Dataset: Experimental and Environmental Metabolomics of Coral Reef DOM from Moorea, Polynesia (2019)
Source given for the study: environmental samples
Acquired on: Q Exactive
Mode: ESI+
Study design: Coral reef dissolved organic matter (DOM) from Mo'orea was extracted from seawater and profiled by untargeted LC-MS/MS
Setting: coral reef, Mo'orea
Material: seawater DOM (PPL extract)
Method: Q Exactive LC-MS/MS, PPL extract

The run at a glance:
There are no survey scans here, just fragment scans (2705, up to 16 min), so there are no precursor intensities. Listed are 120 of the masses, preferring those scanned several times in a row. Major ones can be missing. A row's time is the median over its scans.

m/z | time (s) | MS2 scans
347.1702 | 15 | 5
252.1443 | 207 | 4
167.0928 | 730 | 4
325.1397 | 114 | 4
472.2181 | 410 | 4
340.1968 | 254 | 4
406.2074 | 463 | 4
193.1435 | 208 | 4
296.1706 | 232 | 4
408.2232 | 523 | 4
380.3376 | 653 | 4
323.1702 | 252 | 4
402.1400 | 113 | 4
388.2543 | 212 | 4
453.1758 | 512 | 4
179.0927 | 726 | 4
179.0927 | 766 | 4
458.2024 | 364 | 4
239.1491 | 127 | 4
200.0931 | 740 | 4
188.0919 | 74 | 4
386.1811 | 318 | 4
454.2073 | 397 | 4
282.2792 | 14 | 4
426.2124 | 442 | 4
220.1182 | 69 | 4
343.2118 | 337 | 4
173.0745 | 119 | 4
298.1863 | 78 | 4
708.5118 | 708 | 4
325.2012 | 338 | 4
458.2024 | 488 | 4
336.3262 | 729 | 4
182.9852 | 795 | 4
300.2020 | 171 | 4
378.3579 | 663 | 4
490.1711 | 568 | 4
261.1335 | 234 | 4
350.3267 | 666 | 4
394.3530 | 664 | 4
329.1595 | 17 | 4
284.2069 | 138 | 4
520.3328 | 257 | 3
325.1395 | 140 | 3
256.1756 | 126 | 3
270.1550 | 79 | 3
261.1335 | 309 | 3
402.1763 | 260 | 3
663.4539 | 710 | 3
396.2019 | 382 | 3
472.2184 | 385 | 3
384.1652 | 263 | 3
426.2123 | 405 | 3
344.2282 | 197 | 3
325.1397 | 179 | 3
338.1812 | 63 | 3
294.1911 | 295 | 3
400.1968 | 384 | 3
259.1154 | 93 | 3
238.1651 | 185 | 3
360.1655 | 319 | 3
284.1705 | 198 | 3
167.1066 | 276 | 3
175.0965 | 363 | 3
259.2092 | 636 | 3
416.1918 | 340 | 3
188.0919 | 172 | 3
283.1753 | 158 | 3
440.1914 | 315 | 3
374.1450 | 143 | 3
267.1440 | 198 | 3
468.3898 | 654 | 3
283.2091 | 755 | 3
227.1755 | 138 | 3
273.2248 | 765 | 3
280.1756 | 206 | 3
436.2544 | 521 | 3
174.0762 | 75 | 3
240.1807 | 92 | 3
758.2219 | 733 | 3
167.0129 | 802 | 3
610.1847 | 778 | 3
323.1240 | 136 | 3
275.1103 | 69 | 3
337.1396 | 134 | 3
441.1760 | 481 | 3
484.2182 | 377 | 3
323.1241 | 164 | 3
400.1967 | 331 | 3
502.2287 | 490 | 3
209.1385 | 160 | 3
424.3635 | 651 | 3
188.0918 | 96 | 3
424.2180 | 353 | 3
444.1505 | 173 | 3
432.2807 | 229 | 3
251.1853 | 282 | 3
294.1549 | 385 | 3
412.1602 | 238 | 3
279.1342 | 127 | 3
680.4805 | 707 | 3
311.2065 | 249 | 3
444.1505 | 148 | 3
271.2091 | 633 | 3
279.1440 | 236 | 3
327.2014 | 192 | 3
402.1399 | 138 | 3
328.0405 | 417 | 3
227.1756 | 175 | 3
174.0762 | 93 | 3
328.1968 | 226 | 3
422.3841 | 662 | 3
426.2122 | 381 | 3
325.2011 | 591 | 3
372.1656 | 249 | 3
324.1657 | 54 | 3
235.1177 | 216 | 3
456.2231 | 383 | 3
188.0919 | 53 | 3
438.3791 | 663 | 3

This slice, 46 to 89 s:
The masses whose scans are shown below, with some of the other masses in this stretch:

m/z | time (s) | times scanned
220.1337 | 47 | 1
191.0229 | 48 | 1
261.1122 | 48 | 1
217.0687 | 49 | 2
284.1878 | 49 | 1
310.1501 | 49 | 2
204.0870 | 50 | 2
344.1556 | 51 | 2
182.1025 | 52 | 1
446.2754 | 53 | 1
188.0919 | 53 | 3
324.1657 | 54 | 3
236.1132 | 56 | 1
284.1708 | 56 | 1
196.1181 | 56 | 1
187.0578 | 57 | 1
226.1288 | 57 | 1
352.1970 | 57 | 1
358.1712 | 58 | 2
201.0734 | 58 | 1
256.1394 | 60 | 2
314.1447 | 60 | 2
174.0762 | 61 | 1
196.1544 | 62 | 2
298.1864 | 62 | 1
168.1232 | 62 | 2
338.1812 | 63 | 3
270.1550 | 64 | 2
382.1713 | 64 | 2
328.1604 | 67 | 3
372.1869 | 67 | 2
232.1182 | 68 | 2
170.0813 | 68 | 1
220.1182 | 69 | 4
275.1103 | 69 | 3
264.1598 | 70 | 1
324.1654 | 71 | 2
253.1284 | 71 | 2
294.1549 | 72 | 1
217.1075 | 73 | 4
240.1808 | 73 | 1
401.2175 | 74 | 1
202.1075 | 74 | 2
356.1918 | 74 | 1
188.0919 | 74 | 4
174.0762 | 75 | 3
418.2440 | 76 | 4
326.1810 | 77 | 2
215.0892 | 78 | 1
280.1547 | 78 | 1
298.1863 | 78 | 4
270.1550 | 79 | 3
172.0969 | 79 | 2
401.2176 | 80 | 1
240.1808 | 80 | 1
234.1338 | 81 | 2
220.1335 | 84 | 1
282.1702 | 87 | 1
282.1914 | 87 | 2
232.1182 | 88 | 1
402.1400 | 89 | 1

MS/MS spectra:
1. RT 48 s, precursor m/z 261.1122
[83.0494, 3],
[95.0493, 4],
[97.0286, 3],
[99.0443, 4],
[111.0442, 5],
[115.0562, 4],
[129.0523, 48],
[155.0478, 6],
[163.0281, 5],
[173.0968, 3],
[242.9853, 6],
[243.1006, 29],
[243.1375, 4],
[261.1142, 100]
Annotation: Losses from the precursor: H2O to 243.1006. Fragments with one fitting formula: 111.0442 C6H7O2+, 99.0443 C5H7O2+, 97.0286 C5H5O2+, 95.0493 C6H7O+, 83.0494 C5H7O+.

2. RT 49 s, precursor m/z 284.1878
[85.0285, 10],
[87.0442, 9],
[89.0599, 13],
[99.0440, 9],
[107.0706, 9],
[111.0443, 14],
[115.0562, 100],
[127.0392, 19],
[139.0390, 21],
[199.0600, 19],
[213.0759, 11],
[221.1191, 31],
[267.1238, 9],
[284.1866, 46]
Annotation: Fragments with one fitting formula: 127.0392 C6H7O3+, 111.0443 C6H7O2+, 107.0706 C4H11O3+, 89.0599 C4H9O2+, 87.0442 C4H7O2+.

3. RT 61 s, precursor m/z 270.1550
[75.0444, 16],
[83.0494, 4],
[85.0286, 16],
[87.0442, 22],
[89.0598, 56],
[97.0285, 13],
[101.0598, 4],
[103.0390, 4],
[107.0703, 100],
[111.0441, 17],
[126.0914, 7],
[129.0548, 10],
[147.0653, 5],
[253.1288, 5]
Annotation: Composition C10H24NO7+; not identified further. Estimated probability 1.00.
Peak formulas, by exact mass: 75.0444 C3H7O2+; 83.0494 C5H7O+; 85.0286 C4H5O2+; 87.0442 C4H7O2+; 89.0598 C4H9O2+; 97.0285 C5H5O2+; 101.0598 C5H9O2+; 103.0390 C4H7O3+; 107.0703 C4H11O3+; 111.0441 C6H7O2+; 129.0548 C6H9O3+; 147.0653 C6H11O4+; 253.1288 C10H21O7+

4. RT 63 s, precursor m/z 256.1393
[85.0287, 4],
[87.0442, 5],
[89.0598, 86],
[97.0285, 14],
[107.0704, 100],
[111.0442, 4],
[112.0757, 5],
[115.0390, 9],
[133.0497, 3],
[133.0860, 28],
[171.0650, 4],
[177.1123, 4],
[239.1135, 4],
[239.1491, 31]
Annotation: Likely formula C9H18O7 ([M+NH4]+, ion C9H22NO7+). Estimated probability 0.98.
Peak formulas, by exact mass: 87.0442 C4H7O2+; 89.0598 C4H9O2+; 97.0285 C5H5O2+; 107.0704 C4H11O3+; 115.0390 C5H7O3+; 133.0860 C6H13O3+; 177.1123 C8H17O4+; 239.1135 C9H19O7+

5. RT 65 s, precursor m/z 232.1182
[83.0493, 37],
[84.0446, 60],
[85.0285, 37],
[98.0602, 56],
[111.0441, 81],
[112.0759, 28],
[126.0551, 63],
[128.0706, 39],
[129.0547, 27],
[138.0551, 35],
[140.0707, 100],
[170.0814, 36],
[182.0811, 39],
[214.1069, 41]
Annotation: Composition C10H18NO5+; not identified further. Estimated probability 1.00.
Peak formulas, by exact mass: 83.0493 C5H7O+; 84.0446 C4H6NO+; 85.0285 C4H5O2+; 98.0602 C5H8NO+; 111.0441 C6H7O2+; 112.0759 C6H10NO+; 126.0551 C6H8NO2+; 128.0706 C6H10NO2+; 129.0547 C6H9O3+; 138.0551 C7H8NO2+; 140.0707 C7H10NO2+; 170.0814 C8H12NO3+; 182.0811 C9H12NO3+; 214.1069 C10H16NO4+

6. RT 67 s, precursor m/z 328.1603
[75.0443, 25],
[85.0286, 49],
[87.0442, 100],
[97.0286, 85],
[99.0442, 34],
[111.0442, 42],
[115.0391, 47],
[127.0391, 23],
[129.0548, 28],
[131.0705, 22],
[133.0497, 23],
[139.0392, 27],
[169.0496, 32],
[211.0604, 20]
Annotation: Likely formula C12H22O9 ([M+NH4]+, ion C12H26NO9+). Estimated probability 0.98. Likely class: Organooxygen compounds.
Peak formulas, by exact mass: 75.0443 C3H7O2+; 85.0286 C4H5O2+; 87.0442 C4H7O2+; 97.0286 C5H5O2+; 99.0442 C5H7O2+; 111.0442 C6H7O2+; 115.0391 C5H7O3+; 127.0391 C6H7O3+; 129.0548 C6H9O3+; 131.0705 C6H11O3+; 133.0497 C5H9O4+; 139.0392 C7H7O3+; 169.0496 C8H9O4+; 211.0604 C10H11O5+

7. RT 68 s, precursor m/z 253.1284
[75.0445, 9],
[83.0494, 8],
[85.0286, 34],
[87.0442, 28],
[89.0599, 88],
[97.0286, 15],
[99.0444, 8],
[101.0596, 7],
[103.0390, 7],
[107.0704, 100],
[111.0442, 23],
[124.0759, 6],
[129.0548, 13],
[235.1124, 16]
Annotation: Losses from the precursor: C6H10O4 to 107.0704. Tentative formulas, best first: C10H21O7+, score 0.87. Top candidate: [M+H]+ of C10H20O7. Assuming C10H21O7+: peaks explained: 129.0548 C6H9O3+, 111.0442 C6H7O2+, 107.0704 C4H11O3+, 103.0390 C4H7O3+, 101.0596 C5H9O2+, 99.0444 C5H7O2+, 97.0286 C5H5O2+, 89.0599 C4H9O2+, 87.0442 C4H7O2+, 85.0286 C4H5O2+, 83.0494 C5H7O+, 75.0445 C3H7O2+.

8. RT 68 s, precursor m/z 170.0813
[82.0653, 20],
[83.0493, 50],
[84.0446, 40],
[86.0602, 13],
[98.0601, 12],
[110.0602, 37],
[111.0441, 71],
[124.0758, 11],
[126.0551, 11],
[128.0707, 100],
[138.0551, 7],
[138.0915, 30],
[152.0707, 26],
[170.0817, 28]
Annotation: Composition C8H12NO3+; not identified further. Possibly formed in the source. Estimated probability 1.00.
Peak formulas, by exact mass: 82.0653 C5H8N+; 83.0493 C5H7O+; 84.0446 C4H6NO+; 86.0602 C4H8NO+; 98.0601 C5H8NO+; 110.0602 C6H8NO+; 111.0441 C6H7O2+; 124.0758 C7H10NO+; 126.0551 C6H8NO2+; 128.0707 C6H10NO2+; 138.0551 C7H8NO2+; 152.0707 C8H10NO2+; 170.0817 C8H12NO3+ precursor

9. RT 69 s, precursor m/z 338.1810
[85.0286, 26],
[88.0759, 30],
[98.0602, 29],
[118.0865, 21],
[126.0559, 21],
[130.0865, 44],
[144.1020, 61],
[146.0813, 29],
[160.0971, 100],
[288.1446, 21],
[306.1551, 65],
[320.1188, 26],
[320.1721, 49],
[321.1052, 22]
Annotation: Composition C14H28NO8+; not identified further. Estimated probability 1.00. Likely class: Organooxygen compounds.
Peak formulas, by exact mass: 85.0286 C4H5O2+; 88.0759 C4H10NO+; 98.0602 C5H8NO+; 118.0865 C5H12NO2+; 126.0559 C6H8NO2+; 130.0865 C6H12NO2+; 144.1020 C7H14NO2+; 146.0813 C6H12NO3+; 160.0971 C7H14NO3+; 288.1446 C13H22NO6+; 306.1551 C13H24NO7+

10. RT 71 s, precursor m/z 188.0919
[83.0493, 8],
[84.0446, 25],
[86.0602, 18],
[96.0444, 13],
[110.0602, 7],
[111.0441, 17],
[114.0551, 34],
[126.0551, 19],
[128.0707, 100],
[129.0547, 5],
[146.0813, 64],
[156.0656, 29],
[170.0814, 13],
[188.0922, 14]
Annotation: Composition C8H14NO4+; not identified further. Estimated probability 1.00. Likely class: Organooxygen compounds. Possibly formed in the source.
Peak formulas, by exact mass: 83.0493 C5H7O+; 84.0446 C4H6NO+; 86.0602 C4H8NO+; 96.0444 C5H6NO+; 110.0602 C6H8NO+; 111.0441 C6H7O2+; 114.0551 C5H8NO2+; 126.0551 C6H8NO2+; 128.0707 C6H10NO2+; 129.0547 C6H9O3+; 146.0813 C6H12NO3+; 156.0656 C7H10NO3+; 170.0814 C8H12NO3+; 188.0922 C8H14NO4+ precursor

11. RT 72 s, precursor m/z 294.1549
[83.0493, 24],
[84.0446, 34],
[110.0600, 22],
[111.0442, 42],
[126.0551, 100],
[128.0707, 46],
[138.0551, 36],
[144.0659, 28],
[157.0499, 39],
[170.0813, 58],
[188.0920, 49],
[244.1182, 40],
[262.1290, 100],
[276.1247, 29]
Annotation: Likely formula C12H23NO7 ([M+H]+, ion C12H24NO7+). Estimated probability 0.91.
Peak formulas, by exact mass: 83.0493 C5H7O+; 84.0446 C4H6NO+; 110.0600 C6H8NO+; 111.0442 C6H7O2+; 126.0551 C6H8NO2+; 128.0707 C6H10NO2+; 138.0551 C7H8NO2+; 144.0659 C6H10NO3+; 157.0499 C7H9O4+; 188.0920 C8H14NO4+; 244.1182 C11H18NO5+; 262.1290 C11H20NO6+

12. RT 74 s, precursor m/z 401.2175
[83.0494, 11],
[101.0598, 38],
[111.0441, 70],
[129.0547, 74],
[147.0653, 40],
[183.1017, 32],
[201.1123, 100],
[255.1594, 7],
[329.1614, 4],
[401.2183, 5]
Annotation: Composition C20H33O8+; not identified further. Estimated probability 1.00. Likely class: Carboxylic acids and derivatives.
Peak formulas, by exact mass: 83.0494 C5H7O+; 101.0598 C5H9O2+; 111.0441 C6H7O2+; 129.0547 C6H9O3+; 147.0653 C6H11O4+; 183.1017 C10H15O3+; 201.1123 C10H17O4+; 255.1594 C14H23O4+; 401.2183 C20H33O8+ precursor

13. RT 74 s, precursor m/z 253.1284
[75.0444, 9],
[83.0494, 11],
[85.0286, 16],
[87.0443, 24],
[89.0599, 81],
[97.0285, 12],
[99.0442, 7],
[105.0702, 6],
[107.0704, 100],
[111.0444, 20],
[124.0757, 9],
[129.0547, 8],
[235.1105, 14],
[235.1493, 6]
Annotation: Likely formula C10H20O7 ([M+H]+, ion C10H21O7+). Estimated probability 0.97.
Peak formulas, by exact mass: 75.0444 C3H7O2+; 83.0494 C5H7O+; 85.0286 C4H5O2+; 87.0443 C4H7O2+; 89.0599 C4H9O2+; 97.0285 C5H5O2+; 99.0442 C5H7O2+; 105.0702 C8H9+; 107.0704 C4H11O3+; 111.0444 C6H7O2+; 129.0547 C6H9O3+

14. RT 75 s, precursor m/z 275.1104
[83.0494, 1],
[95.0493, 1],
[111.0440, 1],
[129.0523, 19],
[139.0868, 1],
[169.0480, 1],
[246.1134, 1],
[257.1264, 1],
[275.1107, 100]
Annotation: Elutes with scan 13, and together they fit one molecule, C10H20O7, as [M+H]+ there and [M+Na]+ here. So this ion is probably C10H20NaO7+.
Peak formulas, by exact mass: 111.0440 C6H7O2+; 129.0523 C4H10NaO3+; 275.1107 C10H20NaO7+ precursor

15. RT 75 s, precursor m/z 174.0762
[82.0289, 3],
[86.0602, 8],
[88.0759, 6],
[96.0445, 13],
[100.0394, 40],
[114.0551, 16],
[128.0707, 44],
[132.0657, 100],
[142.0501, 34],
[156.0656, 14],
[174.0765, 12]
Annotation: Composition C7H12NO4+; not identified further. Estimated probability 1.00. Likely class: Carboxylic acids and derivatives.
Peak formulas, by exact mass: 86.0602 C4H8NO+; 88.0759 C4H10NO+; 96.0445 C5H6NO+; 100.0394 C4H6NO2+; 114.0551 C5H8NO2+; 128.0707 C6H10NO2+; 132.0657 C5H10NO3+; 142.0501 C6H8NO3+; 156.0656 C7H10NO3+; 174.0765 C7H12NO4+ precursor

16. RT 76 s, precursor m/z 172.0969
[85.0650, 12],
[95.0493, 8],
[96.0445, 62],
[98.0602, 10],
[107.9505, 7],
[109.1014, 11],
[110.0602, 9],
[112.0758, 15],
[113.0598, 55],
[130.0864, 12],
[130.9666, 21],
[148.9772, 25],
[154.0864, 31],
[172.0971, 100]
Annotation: Composition C8H14NO3+; not identified further. Estimated probability 0.99.
Peak formulas, by exact mass: 85.0650 C5H9O+; 95.0493 C6H7O+; 96.0445 C5H6NO+; 98.0602 C5H8NO+; 110.0602 C6H8NO+; 112.0758 C6H10NO+; 113.0598 C6H9O2+; 130.0864 C6H12NO2+; 154.0864 C8H12NO2+; 172.0971 C8H14NO3+ precursor

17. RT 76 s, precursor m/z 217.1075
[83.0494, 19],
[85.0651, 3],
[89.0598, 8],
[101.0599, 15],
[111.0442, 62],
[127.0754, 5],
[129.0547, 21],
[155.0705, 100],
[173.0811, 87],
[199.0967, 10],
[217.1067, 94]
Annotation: Composition C10H17O5+; not identified further. Estimated probability 0.99.
Peak formulas, by exact mass: 83.0494 C5H7O+; 89.0598 C4H9O2+; 101.0599 C5H9O2+; 111.0442 C6H7O2+; 127.0754 C7H11O2+; 129.0547 C6H9O3+; 155.0705 C8H11O3+; 173.0811 C8H13O4+; 199.0967 C10H15O4+; 217.1067 C10H17O5+ precursor

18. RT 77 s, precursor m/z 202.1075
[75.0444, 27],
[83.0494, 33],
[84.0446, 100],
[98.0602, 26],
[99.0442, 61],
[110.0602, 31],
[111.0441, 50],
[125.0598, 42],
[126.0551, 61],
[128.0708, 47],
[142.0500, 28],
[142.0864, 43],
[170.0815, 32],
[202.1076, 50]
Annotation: Composition C9H16NO4+; not identified further. Estimated probability 1.00.
Peak formulas, by exact mass: 75.0444 C3H7O2+; 83.0494 C5H7O+; 84.0446 C4H6NO+; 98.0602 C5H8NO+; 99.0442 C5H7O2+; 110.0602 C6H8NO+; 111.0441 C6H7O2+; 125.0598 C7H9O2+; 126.0551 C6H8NO2+; 128.0708 C6H10NO2+; 142.0500 C6H8NO3+; 142.0864 C7H12NO2+; 170.0815 C8H12NO3+; 202.1076 C9H16NO4+ precursor

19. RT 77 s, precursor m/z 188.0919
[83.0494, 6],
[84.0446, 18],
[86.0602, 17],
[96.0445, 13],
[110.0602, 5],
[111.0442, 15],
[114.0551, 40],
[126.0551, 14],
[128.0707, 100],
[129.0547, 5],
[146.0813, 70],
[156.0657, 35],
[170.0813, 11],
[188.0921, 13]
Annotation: Composition C8H14NO4+; not identified further. Estimated probability 1.00. Likely class: Organooxygen compounds. Possibly formed in the source.
Peak formulas, by exact mass: 83.0494 C5H7O+; 84.0446 C4H6NO+; 86.0602 C4H8NO+; 96.0445 C5H6NO+; 110.0602 C6H8NO+; 111.0442 C6H7O2+; 114.0551 C5H8NO2+; 126.0551 C6H8NO2+; 128.0707 C6H10NO2+; 129.0547 C6H9O3+; 146.0813 C6H12NO3+; 156.0657 C7H10NO3+; 170.0813 C8H12NO3+; 188.0921 C8H14NO4+ precursor

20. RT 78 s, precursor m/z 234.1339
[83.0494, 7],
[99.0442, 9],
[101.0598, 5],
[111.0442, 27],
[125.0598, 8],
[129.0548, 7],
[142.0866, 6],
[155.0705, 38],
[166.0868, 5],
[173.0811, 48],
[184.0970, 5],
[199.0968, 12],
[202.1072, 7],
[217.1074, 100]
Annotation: Composition C10H20NO5+; not identified further. Estimated probability 1.00.
Peak formulas, by exact mass: 83.0494 C5H7O+; 99.0442 C5H7O2+; 101.0598 C5H9O2+; 111.0442 C6H7O2+; 125.0598 C7H9O2+; 129.0548 C6H9O3+; 155.0705 C8H11O3+; 166.0868 C9H12NO2+; 173.0811 C8H13O4+; 184.0970 C9H14NO3+; 199.0968 C10H15O4+; 202.1072 C9H16NO4+; 217.1074 C10H17O5+

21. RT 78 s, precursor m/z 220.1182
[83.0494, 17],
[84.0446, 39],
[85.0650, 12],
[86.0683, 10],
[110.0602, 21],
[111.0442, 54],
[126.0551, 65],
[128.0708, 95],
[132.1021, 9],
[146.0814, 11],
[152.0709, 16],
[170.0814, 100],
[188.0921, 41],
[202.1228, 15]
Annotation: Likely formula C9H17NO5 ([M+H]+, ion C9H18NO5+). Estimated probability 0.99. Likely class: Organooxygen compounds.
Peak formulas, by exact mass: 83.0494 C5H7O+; 84.0446 C4H6NO+; 85.0650 C5H9O+; 110.0602 C6H8NO+; 111.0442 C6H7O2+; 126.0551 C6H8NO2+; 128.0708 C6H10NO2+; 132.1021 C6H14NO2+; 146.0814 C6H12NO3+; 152.0709 C8H10NO2+; 170.0814 C8H12NO3+; 188.0921 C8H14NO4+

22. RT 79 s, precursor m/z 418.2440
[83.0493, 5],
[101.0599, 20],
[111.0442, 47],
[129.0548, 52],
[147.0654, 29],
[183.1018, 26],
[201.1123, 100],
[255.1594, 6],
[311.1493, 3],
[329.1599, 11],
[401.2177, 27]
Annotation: Level 3: C20H32O8 | [M+NH4]+ | (AA-BD)2 cylic or isomer | O=C1CCCCC(=O)OCCCCOC(=O)CCCCC(=O)OCCCCO1.
Peak formulas, by exact mass: 83.0493 C5H7O+; 101.0599 C5H9O2+; 111.0442 C6H7O2+; 129.0548 C6H9O3+; 147.0654 C6H11O4+; 183.1018 C10H15O3+; 201.1123 C10H17O4+; 255.1594 C14H23O4+; 401.2177 C20H33O8+

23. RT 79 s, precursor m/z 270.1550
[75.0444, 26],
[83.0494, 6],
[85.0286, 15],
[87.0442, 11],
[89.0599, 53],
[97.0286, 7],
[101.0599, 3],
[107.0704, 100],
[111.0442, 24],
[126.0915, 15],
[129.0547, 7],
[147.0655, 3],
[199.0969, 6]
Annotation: Composition C10H24NO7+; not identified further. Estimated probability 1.00.
Peak formulas, by exact mass: 75.0444 C3H7O2+; 83.0494 C5H7O+; 85.0286 C4H5O2+; 87.0442 C4H7O2+; 89.0599 C4H9O2+; 97.0286 C5H5O2+; 107.0704 C4H11O3+; 111.0442 C6H7O2+; 129.0547 C6H9O3+; 199.0969 C10H15O4+

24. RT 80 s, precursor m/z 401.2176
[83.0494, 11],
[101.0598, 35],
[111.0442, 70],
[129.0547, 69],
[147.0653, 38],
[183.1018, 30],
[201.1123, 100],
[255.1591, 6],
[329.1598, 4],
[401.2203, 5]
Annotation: Composition C20H33O8+; not identified further. Estimated probability 1.00. Likely class: Carboxylic acids and derivatives.
Peak formulas, by exact mass: 83.0494 C5H7O+; 101.0598 C5H9O2+; 111.0442 C6H7O2+; 129.0547 C6H9O3+; 147.0653 C6H11O4+; 183.1018 C10H15O3+; 201.1123 C10H17O4+; 255.1591 C14H23O4+; 401.2203 C20H33O8+ precursor

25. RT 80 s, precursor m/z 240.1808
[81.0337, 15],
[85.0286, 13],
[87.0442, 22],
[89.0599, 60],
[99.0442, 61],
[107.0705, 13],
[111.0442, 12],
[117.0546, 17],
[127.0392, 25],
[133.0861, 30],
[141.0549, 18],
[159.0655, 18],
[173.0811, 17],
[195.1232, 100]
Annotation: Likely formula C10H22O5 ([M+NH4]+, ion C10H26NO5+). Estimated probability 0.91.
Peak formulas, by exact mass: 81.0337 C5H5O+; 85.0286 C4H5O2+; 87.0442 C4H7O2+; 89.0599 C4H9O2+; 99.0442 C5H7O2+; 107.0705 C4H11O3+; 111.0442 C6H7O2+; 117.0546 C5H9O3+; 195.1232 C8H19O5+

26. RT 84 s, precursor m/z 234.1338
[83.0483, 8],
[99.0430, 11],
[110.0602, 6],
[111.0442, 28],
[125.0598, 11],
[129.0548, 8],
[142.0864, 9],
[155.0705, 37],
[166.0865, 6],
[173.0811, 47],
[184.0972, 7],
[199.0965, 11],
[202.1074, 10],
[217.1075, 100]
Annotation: Composition C10H20NO5+; not identified further. Estimated probability 1.00.
Peak formulas, by exact mass: 83.0483 C5H7O+; 111.0442 C6H7O2+; 125.0598 C7H9O2+; 129.0548 C6H9O3+; 155.0705 C8H11O3+; 166.0865 C9H12NO2+; 173.0811 C8H13O4+; 184.0972 C9H14NO3+; 199.0965 C10H15O4+; 202.1074 C9H16NO4+; 217.1075 C10H17O5+

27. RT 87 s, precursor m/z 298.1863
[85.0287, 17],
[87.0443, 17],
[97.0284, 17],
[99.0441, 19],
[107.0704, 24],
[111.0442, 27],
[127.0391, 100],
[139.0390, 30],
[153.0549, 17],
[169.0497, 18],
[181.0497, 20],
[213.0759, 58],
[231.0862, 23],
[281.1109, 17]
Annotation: Likely formula C12H24O7 ([M+NH4]+, ion C12H28NO7+). A better scan would help confirm this. Estimated probability 0.84.
Candidates for C12H24O7 [M+NH4]+, with the chance of each: CCOC(=O)COCCOCCOCCOCCO (0.39); none of these (0.61)
Peak formulas, by exact mass: 85.0287 C4H5O2+; 87.0443 C4H7O2+; 97.0284 C5H5O2+; 99.0441 C5H7O2+; 107.0704 C4H11O3+; 111.0442 C6H7O2+; 127.0391 C6H7O3+; 139.0390 C7H7O3+; 153.0549 C8H9O3+

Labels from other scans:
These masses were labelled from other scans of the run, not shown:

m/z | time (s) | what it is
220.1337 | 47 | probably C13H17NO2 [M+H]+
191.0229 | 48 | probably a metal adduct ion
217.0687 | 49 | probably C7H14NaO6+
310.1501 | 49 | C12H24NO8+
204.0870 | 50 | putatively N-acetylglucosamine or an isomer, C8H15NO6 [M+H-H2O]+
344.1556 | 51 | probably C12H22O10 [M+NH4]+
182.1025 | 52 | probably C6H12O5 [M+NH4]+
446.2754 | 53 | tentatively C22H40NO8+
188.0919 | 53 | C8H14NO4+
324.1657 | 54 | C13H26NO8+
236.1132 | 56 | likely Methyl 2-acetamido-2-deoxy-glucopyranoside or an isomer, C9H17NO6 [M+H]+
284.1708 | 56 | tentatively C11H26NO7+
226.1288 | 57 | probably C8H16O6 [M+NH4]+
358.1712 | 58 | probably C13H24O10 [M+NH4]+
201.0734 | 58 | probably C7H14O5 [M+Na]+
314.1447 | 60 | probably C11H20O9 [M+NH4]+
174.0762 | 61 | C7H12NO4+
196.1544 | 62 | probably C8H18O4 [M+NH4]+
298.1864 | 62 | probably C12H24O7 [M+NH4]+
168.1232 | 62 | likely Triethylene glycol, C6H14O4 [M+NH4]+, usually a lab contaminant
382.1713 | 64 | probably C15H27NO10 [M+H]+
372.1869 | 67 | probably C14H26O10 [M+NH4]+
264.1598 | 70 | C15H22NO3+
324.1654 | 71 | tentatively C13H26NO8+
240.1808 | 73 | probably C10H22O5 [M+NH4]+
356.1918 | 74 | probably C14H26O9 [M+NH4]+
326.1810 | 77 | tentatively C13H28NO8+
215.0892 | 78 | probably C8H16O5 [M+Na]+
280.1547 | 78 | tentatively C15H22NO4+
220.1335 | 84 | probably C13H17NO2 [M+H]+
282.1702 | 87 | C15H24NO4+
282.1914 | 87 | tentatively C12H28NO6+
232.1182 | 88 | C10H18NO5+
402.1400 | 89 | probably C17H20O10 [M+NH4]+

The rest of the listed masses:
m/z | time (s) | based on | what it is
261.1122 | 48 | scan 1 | not assigned
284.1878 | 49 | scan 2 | not assigned
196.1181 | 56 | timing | probably [M+NH4]+ of the molecule that gives 201.0734 (C7H14O5)
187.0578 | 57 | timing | probably [M+Na]+ of the molecule that gives 182.1025 (C6H12O5)
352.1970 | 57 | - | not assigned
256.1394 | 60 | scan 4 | probably C9H18O7 [M+NH4]+
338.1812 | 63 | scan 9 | C14H28NO8+
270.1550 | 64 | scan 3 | C10H24NO7+
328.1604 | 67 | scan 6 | probably C12H22O9 [M+NH4]+
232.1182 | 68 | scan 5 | C10H18NO5+
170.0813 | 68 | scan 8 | C8H12NO3+
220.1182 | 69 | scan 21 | probably C9H17NO5 [M+H]+
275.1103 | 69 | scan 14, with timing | probably [M+Na]+ of the molecule that gives 253.1284 (C10H20O7)
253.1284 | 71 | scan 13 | probably C10H20O7 [M+H]+
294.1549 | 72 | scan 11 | probably C12H23NO7 [M+H]+
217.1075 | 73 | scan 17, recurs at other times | C10H17O5+ (perhaps background, or a peak's tail)
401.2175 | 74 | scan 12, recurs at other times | C20H33O8+ (perhaps background, or a peak's tail)
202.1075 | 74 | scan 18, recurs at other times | C9H16NO4+ (perhaps background, or a peak's tail)
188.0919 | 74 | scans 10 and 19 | C8H14NO4+
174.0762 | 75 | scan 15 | C7H12NO4+
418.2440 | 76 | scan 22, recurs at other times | tentatively (AA-BD)2 cylic or an isomer, C20H32O8 [M+NH4]+, usually a lab contaminant (perhaps background, or a peak's tail)
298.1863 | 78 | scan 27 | probably C12H24O7 [M+NH4]+
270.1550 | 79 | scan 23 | C10H24NO7+
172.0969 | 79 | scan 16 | C8H14NO3+
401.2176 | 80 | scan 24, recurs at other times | C20H33O8+ (perhaps background, or a peak's tail)
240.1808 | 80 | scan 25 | probably C10H22O5 [M+NH4]+
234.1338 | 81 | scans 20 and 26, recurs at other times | C10H20NO5+ (perhaps background, or a peak's tail)

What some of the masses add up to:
- At 52 s, 2 masses probably come from one molecule, C6H12O5: 182.1025 [M+NH4]+ and 187.0578 [M+Na]+.
- At 58 s, 2 masses probably come from one molecule, C7H14O5: 201.0734 [M+Na]+ and 196.1181 [M+NH4]+.
- At 71 s, 2 masses probably come from one molecule, C10H20O7: 253.1284 [M+H]+ and 275.1103 [M+Na]+.